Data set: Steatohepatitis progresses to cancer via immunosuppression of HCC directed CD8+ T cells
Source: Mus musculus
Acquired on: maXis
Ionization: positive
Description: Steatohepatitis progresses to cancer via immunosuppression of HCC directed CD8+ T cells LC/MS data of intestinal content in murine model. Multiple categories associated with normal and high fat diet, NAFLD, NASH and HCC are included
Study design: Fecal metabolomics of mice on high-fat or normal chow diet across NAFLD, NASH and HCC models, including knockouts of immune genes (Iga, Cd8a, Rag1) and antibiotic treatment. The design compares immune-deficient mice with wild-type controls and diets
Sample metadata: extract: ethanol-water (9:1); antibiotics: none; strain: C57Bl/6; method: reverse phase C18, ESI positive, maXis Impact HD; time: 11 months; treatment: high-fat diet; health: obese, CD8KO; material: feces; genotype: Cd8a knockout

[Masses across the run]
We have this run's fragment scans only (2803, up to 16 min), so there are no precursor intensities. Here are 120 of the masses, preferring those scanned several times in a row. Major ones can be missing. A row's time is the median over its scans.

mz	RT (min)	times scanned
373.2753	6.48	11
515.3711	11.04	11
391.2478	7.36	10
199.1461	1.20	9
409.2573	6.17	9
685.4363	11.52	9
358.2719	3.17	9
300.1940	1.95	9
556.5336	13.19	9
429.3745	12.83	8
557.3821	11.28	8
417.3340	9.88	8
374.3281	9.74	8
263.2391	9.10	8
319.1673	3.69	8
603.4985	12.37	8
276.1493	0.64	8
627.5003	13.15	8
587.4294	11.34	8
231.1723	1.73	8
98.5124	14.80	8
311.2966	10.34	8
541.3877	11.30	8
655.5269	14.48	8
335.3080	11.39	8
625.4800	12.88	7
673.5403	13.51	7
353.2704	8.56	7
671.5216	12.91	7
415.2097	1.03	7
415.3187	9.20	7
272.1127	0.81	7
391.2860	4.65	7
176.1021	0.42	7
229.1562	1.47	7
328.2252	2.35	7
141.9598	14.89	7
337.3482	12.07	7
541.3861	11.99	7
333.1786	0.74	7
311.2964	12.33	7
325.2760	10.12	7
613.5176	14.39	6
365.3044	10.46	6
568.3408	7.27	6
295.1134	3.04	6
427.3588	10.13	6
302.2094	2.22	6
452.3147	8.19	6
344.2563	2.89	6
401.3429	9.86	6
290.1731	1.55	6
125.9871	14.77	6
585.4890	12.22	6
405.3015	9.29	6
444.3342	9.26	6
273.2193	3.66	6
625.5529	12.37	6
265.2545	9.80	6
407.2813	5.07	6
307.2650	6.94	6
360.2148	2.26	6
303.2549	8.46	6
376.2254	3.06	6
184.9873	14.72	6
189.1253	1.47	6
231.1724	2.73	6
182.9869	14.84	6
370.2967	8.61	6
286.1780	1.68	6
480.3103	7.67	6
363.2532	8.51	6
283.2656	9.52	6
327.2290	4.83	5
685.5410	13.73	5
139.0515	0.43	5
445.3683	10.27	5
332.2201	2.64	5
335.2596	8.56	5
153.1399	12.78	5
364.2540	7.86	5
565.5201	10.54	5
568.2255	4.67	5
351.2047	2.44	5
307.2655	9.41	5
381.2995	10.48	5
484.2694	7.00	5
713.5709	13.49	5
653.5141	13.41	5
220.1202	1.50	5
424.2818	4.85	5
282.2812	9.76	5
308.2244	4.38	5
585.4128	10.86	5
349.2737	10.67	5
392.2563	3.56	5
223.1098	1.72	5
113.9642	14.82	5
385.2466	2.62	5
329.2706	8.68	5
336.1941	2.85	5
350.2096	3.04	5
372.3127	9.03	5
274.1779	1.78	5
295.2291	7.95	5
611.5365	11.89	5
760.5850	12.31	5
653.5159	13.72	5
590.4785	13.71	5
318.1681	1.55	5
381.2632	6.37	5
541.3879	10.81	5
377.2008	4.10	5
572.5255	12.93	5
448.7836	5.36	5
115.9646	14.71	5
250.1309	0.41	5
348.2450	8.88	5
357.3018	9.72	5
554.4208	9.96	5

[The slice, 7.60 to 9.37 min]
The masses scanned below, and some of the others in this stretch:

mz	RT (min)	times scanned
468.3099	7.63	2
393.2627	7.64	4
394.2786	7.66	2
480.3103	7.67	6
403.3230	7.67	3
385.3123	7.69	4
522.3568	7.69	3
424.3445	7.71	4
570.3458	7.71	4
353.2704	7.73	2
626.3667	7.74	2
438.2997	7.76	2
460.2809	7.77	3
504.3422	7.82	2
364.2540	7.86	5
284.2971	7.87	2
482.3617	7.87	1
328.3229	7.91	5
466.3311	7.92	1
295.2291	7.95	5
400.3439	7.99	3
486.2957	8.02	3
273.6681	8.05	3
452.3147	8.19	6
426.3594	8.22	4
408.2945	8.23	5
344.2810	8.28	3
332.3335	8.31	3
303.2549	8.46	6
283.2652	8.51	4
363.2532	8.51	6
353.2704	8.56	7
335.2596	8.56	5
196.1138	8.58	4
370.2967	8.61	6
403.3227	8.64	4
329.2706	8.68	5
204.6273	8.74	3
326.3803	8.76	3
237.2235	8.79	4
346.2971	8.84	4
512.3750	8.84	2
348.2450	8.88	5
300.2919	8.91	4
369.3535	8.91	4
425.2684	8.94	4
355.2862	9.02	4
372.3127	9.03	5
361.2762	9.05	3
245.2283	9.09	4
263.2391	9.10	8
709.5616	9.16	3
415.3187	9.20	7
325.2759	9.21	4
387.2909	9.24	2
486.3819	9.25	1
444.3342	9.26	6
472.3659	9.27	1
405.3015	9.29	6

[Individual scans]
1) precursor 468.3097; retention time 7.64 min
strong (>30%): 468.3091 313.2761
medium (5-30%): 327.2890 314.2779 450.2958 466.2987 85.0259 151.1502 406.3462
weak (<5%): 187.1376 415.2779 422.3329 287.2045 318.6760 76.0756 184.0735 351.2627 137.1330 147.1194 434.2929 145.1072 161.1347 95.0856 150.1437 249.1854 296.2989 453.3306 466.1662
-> The ion is C22H47NO7P+. This scan alone may not settle the call.
Peak formulas, by exact mass: 76.0756 = C3H10NO+; 95.0856 = C7H11+; 137.1330 = C10H17+; 151.1502 = C11H19+; 161.1347 = C12H17+; 184.0735 = C5H15NO4P+; 249.1854 = C16H25O2+; 287.2045 = C19H27O2+; 296.2989 = C19H38NO+; 313.2761 = C19H37O3+; 327.2890 = C20H39O3+; 468.3091 = precursor

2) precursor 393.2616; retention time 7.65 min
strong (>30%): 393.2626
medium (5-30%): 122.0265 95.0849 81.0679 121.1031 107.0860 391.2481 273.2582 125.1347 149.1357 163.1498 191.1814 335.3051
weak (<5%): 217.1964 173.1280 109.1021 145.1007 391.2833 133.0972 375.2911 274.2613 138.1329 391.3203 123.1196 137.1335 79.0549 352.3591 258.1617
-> Best ion formula, uncertain: C23H37O5+. This scan alone may not settle the call.

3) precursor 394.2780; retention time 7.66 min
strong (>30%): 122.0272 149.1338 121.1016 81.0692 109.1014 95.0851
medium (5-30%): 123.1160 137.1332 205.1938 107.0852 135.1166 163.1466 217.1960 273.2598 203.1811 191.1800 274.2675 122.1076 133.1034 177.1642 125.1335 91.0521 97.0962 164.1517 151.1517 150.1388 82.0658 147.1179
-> [M+H]+ of C23H39NO2S; best candidate, uncertain: S-geranylgeranyl-cysteine, CC(C)=CCCC(C)=CCCC(C)=CCCC(C)=CCSCC(N)C(=O)O.
Peak formulas, by exact mass: 81.0692 = C6H9+; 82.0658 = C5H8N+; 95.0851 = C7H11+; 107.0852 = C8H11+; 109.1014 = C8H13+; 121.1016 = C9H13+; 122.0272 = C3H8NO2S+; 125.1335 = C9H17+; 135.1166 = C10H15+; 137.1332 = C10H17+; 147.1179 = C11H15+; 149.1338 = C11H17+; 177.1642 = C13H21+; 191.1800 = C14H23+; 203.1811 = C15H23+; 217.1960 = C16H25+; 273.2598 = C20H33+
Possible structures for C23H39NO2S [M+H]+ (probability): S-geranylgeranyl-cysteine, CC(C)=CCCC(C)=CCCC(C)=CCCC(C)=CCSCC(N)C(=O)O, p=55%; CC(C)=CCCC(C)=CCC(C=C(C)CCC=C(C)C)SCC(N)C(=O)O, p=6%; CC(C)=CCCC(C)=CCCC(C)=CCCC(C)=CCNC(CS)C(=O)O, p=5%; CC(C)=CCCC(C)=CCCC(C)=CCCC(C)=CCOC(=O)C(N)CS, p=3%; other, p=31%

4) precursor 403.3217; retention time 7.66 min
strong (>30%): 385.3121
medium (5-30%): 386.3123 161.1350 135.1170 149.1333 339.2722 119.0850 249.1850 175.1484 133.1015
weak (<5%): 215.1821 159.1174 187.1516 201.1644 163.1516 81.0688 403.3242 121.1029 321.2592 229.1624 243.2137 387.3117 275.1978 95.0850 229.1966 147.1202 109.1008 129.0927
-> The ion is C26H43O3+. This scan alone may not settle the call.
Peak formulas, by exact mass: 119.0850 = C9H11+; 121.1029 = C9H13+; 133.1015 = C10H13+; 135.1170 = C10H15+; 149.1333 = C11H17+; 159.1174 = C12H15+; 175.1484 = C13H19+; 201.1644 = C15H21+; 215.1821 = C16H23+; 249.1850 = C16H25O2+; 321.2592 = C24H33+; 339.2722 = C24H35O+; 385.3121 = C26H41O2+ (loss of H2O); 403.3242 = precursor

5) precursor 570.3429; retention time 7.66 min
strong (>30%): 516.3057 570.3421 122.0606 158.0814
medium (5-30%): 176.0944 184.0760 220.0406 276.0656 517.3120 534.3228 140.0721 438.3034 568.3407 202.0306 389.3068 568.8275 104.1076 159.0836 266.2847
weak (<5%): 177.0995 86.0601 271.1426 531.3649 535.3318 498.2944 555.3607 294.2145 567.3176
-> Neutral losses: 2 H2O to 534.3228. Small ions: 104.1076 C5H14NO+. No formula scored well. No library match.

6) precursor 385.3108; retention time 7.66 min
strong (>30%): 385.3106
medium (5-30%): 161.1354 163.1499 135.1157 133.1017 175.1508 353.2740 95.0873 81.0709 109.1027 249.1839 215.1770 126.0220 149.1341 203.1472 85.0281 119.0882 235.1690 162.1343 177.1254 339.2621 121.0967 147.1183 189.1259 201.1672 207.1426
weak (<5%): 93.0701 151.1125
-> Best ion formula, uncertain: C26H41O2+.

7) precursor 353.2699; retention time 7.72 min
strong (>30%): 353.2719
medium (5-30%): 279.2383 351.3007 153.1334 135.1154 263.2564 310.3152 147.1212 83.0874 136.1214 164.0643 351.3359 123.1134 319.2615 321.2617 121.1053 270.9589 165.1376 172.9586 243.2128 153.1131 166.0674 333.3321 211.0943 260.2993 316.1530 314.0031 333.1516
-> Best ion formula, uncertain: C21H37O4+. This scan alone may not settle the call.

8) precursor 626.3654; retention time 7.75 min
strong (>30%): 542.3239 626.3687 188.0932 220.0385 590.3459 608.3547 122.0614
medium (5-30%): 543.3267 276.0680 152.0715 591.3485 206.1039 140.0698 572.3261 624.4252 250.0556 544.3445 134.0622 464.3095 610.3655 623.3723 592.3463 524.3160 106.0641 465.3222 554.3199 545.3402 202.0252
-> Neutral losses: H2O to 608.3547, 2 H2O to 590.3459. No formula scored well. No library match.

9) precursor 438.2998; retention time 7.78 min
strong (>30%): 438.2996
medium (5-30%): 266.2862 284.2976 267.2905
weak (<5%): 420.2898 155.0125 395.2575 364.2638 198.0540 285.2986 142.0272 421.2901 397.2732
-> C21H44NO6P, [M+H]+: LPE O-16:1 or an isomer (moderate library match).
Peak formulas, by exact mass: 142.0272 = C2H9NO4P+; 198.0540 = C5H13NO5P+; 266.2862 = C18H36N+; 284.2976 = C18H38NO+; 420.2898 = C21H43NO5P+ (loss of H2O); 438.2996 = precursor

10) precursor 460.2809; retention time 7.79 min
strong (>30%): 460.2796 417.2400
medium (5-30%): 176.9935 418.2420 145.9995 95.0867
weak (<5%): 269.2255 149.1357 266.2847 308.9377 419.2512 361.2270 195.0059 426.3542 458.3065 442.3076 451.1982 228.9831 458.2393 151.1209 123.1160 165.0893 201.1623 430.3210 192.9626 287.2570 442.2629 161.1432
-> Elutes with scan 9, and the two masses fit one molecule, C21H44NO6P, as [M+H]+ there and [M+Na]+ here. Tentatively the lipid LPE O-16:1 (C21H44NO6P, [M+Na]+). This scan alone may not settle the call.
Peak formulas, by exact mass: 95.0867 = C7H11+; 165.0893 = C8H14NaO2+; 176.9935 = C3H7NaO5P+; 266.2847 = C18H36N+; 417.2400 = C19H39NaO6P+ (loss of C2H5N); 460.2796 = precursor

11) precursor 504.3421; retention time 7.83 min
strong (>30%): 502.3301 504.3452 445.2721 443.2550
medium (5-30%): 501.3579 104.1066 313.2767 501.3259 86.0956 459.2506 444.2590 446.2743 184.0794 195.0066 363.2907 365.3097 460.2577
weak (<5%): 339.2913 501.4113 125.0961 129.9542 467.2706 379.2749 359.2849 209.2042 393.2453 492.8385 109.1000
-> The ion is C24H52NNaO6P+.

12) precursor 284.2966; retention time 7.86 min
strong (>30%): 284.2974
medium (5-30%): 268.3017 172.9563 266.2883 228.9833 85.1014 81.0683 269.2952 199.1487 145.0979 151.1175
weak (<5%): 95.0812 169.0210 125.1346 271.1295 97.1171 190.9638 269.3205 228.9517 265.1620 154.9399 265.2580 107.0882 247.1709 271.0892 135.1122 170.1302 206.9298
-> The ion is C18H38NO+.

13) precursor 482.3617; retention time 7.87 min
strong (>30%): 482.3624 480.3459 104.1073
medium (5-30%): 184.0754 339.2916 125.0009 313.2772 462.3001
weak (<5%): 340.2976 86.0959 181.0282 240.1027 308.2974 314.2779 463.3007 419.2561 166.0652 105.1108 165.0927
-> Probably LPC O-16:0, C24H52NO6P, as [M+H]+.
Peak formulas, by exact mass: 86.0959 = C5H12N+; 104.1073 = C5H14NO+; 125.0009 = C2H6O4P+; 313.2772 = C19H37O3+; 339.2916 = C21H39O3+; 482.3624 = precursor

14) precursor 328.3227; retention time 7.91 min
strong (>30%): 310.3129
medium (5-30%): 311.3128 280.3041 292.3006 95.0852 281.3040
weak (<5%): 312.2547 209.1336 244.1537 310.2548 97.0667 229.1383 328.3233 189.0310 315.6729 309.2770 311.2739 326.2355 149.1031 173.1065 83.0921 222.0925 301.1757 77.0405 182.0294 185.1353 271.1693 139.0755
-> C20H42NO2+; most likely C20H41NO2 as [M+H]+. No structure assigned.
Peak formulas, by exact mass: 95.0852 = C7H11+; 292.3006 = C20H38N+ (loss of 2 H2O); 310.3129 = C20H40NO+ (loss of H2O); 328.3233 = precursor
Possible structures for C20H41NO2 [M+H]+ (probability): N,N-Dimethylsphingosine, CCCCCCCCCCCCCC=CC(O)C(CO)N(C)C, p=7%; 2-(methylamino)nonadec-4-ene-1,3-diol, CCCCCCCCCCCCCCC=CC(O)C(CO)NC, p=4%; other, p=89%

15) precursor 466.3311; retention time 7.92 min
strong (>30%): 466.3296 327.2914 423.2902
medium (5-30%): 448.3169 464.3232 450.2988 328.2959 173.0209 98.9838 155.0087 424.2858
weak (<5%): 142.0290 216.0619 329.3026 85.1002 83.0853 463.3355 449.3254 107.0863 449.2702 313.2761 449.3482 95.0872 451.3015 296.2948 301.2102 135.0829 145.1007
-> Probably LPE O-18:1, C23H48NO6P, as [M+H]+.
Peak formulas, by exact mass: 83.0853 = C6H11+; 95.0872 = C7H11+; 98.9838 = H4O4P+; 107.0863 = C8H11+; 145.1007 = C11H13+; 173.0209 = C3H10O6P+; 296.2948 = C19H38NO+; 313.2761 = C19H37O3+; 327.2914 = C20H39O3+; 423.2902 = C21H44O6P+ (loss of C2H5N); 424.2858 = C20H43NO6P+ (loss of C3H6); 450.2988 = C22H45NO6P+ (loss of CH4)

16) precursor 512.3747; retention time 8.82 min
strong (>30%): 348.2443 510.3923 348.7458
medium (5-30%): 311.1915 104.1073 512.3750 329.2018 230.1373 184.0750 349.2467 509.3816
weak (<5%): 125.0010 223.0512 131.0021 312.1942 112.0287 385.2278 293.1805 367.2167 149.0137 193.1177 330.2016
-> Best ion formula, uncertain: C25H55NO7P+. The call may need more than this one scan.

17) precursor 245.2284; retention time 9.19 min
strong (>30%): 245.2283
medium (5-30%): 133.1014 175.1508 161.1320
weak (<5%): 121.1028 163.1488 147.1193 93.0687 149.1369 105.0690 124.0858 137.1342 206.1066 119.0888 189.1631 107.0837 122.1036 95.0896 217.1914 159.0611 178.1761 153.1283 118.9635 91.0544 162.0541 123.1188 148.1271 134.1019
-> Best ion formula, uncertain: C18H29+. This scan alone may not settle the call.

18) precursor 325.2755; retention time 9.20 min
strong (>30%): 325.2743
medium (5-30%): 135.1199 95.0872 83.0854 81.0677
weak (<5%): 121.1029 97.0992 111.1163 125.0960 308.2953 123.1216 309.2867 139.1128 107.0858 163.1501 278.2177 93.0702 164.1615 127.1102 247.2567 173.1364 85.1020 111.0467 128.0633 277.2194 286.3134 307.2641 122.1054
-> The ion is C20H37O3+.

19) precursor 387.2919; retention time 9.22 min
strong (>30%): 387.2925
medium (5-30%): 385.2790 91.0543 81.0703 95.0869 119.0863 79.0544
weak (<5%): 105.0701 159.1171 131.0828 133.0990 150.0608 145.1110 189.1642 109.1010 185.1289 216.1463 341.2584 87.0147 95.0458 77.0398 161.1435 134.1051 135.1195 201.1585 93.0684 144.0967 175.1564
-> Best ion formula, uncertain: C25H39O3+.
Peak formulas, by exact mass: 77.0398 = C6H5+; 79.0544 = C6H7+; 81.0703 = C6H9+; 91.0543 = C7H7+; 95.0869 = C7H11+; 105.0701 = C8H9+; 109.1010 = C8H13+; 119.0863 = C9H11+; 159.1171 = C12H15+; 189.1642 = C14H21+; 387.2925 = precursor

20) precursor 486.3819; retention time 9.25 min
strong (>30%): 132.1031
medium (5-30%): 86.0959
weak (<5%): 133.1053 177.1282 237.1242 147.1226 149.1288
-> Best ion formula, uncertain: C27H52NO6+.
Peak formulas, by exact mass: 86.0959 = C5H12N+; 132.1031 = C6H14NO2+

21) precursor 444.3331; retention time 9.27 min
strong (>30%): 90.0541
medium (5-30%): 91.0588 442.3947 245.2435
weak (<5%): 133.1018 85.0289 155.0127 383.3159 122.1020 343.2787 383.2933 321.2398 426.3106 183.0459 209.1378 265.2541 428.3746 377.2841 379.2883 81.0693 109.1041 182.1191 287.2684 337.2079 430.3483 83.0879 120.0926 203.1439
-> Best ion formula, uncertain: C24H46NO6+.
Peak formulas, by exact mass: 85.0289 = C4H5O2+; 90.0541 = C3H8NO2+; 133.1018 = C10H13+

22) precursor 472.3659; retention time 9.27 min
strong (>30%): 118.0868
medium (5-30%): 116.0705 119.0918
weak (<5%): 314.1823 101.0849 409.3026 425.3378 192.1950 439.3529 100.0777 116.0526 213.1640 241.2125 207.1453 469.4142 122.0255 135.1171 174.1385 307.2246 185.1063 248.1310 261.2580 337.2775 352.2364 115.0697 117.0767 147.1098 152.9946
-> Best ion formula, uncertain: C26H50NO6+.
Peak formulas, by exact mass: 116.0705 = C5H10NO2+; 118.0868 = C5H12NO2+

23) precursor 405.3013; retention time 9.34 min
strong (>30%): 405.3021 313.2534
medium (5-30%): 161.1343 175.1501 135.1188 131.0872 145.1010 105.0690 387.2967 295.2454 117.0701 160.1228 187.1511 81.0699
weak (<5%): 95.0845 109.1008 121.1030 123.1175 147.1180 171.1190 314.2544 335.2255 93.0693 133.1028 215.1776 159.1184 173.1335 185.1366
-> C25H41O4+; most likely C25H40O4 as [M+H]+. No structure assigned. Likely class: Glycerolipids.
Peak formulas, by exact mass: 81.0699 = C6H9+; 93.0693 = C7H9+; 105.0690 = C8H9+; 109.1008 = C8H13+; 117.0701 = C9H9+; 121.1030 = C9H13+; 123.1175 = C9H15+; 131.0872 = C10H11+; 133.1028 = C10H13+; 135.1188 = C10H15+; 145.1010 = C11H13+; 147.1180 = C11H15+; 159.1184 = C12H15+; 161.1343 = C12H17+; 171.1190 = C13H15+; 173.1335 = C13H17+; 175.1501 = C13H19+; 295.2454 = C22H31+; 313.2534 = C22H33O+ (loss of C3H8O3); 335.2255 = C20H31O4+ (loss of C5H10); 405.3021 = precursor

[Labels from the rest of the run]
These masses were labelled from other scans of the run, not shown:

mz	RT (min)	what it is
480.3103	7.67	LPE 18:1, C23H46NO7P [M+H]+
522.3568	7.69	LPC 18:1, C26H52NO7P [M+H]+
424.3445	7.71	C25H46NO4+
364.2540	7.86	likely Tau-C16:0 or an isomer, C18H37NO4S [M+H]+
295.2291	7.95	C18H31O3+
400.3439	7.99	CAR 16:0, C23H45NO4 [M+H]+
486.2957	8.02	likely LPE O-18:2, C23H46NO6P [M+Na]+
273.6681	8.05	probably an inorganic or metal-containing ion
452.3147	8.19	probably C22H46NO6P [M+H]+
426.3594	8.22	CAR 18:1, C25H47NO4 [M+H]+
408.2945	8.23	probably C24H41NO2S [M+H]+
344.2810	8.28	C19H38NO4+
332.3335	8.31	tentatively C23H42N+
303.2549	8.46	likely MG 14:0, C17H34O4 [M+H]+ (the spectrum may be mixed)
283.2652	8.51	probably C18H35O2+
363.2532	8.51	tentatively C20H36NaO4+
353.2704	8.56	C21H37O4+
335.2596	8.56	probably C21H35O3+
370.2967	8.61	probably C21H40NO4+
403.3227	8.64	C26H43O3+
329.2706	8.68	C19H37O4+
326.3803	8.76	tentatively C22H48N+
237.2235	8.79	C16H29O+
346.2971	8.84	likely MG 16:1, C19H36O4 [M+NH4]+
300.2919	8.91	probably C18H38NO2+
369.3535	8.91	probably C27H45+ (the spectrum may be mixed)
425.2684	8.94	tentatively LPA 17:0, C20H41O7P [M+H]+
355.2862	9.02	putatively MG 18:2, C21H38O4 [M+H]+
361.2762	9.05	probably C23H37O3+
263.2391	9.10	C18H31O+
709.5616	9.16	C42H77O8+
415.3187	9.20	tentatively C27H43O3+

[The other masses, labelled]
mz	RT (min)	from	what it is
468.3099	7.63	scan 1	probably C22H47NO7P+
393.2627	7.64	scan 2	tentatively C23H37O5+
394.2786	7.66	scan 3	tentatively S-geranylgeranyl-cysteine, C23H39NO2S [M+H]+
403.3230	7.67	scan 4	probably C26H43O3+
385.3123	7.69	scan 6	tentatively C26H41O2+
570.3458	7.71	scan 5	unknown
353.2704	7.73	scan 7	tentatively C21H37O4+
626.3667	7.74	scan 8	unknown
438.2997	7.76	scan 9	tentatively LPE O-16:1 or an isomer, C21H44NO6P [M+H]+
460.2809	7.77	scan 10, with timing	probably [M+Na]+ of the molecule that gives 438.2997 (tentatively LPE O-16:1 or an isomer)
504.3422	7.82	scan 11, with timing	probably [M+Na]+ of the molecule that gives 482.3617 (likely LPC O-16:0)
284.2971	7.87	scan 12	probably C18H38NO+
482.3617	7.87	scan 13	likely LPC O-16:0, C24H52NO6P [M+H]+
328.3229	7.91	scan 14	probably C20H41NO2 [M+H]+
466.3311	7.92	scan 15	likely LPE O-18:1, C23H48NO6P [M+H]+
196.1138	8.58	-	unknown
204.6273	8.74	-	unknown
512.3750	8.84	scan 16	tentatively C25H55NO7P+
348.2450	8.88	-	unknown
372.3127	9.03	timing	probably [M+NH4]+ of the molecule that gives 355.2862 (putatively MG 18:2)
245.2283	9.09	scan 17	tentatively C18H29+
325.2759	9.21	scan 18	probably C20H37O3+
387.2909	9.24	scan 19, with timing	probably [M+H-H2O]+ of the molecule that gives 405.3015 (C25H40O4)
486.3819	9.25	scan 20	tentatively C27H52NO6+
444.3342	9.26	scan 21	tentatively C24H46NO6+
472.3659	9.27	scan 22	tentatively C26H50NO6+
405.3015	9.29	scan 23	probably C25H40O4 [M+H]+

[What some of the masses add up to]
- At 7.76 min, 2 masses probably come from one molecule, tentatively LPE O-16:1 or an isomer (C21H44NO6P): 438.2997 [M+H]+ and 460.2809 [M+Na]+.
- At 7.87 min, 2 masses probably come from one molecule, likely LPC O-16:0 (C24H52NO6P): 482.3617 [M+H]+ and 504.3422 [M+Na]+.
- At 9.02 min, 2 masses probably come from one molecule, putatively MG 18:2 (C21H38O4): 355.2862 [M+H]+ and 372.3127 [M+NH4]+.
- At 9.29 min, 2 masses probably come from one molecule, C25H40O4: 405.3015 [M+H]+ and 387.2909 [M+H-H2O]+.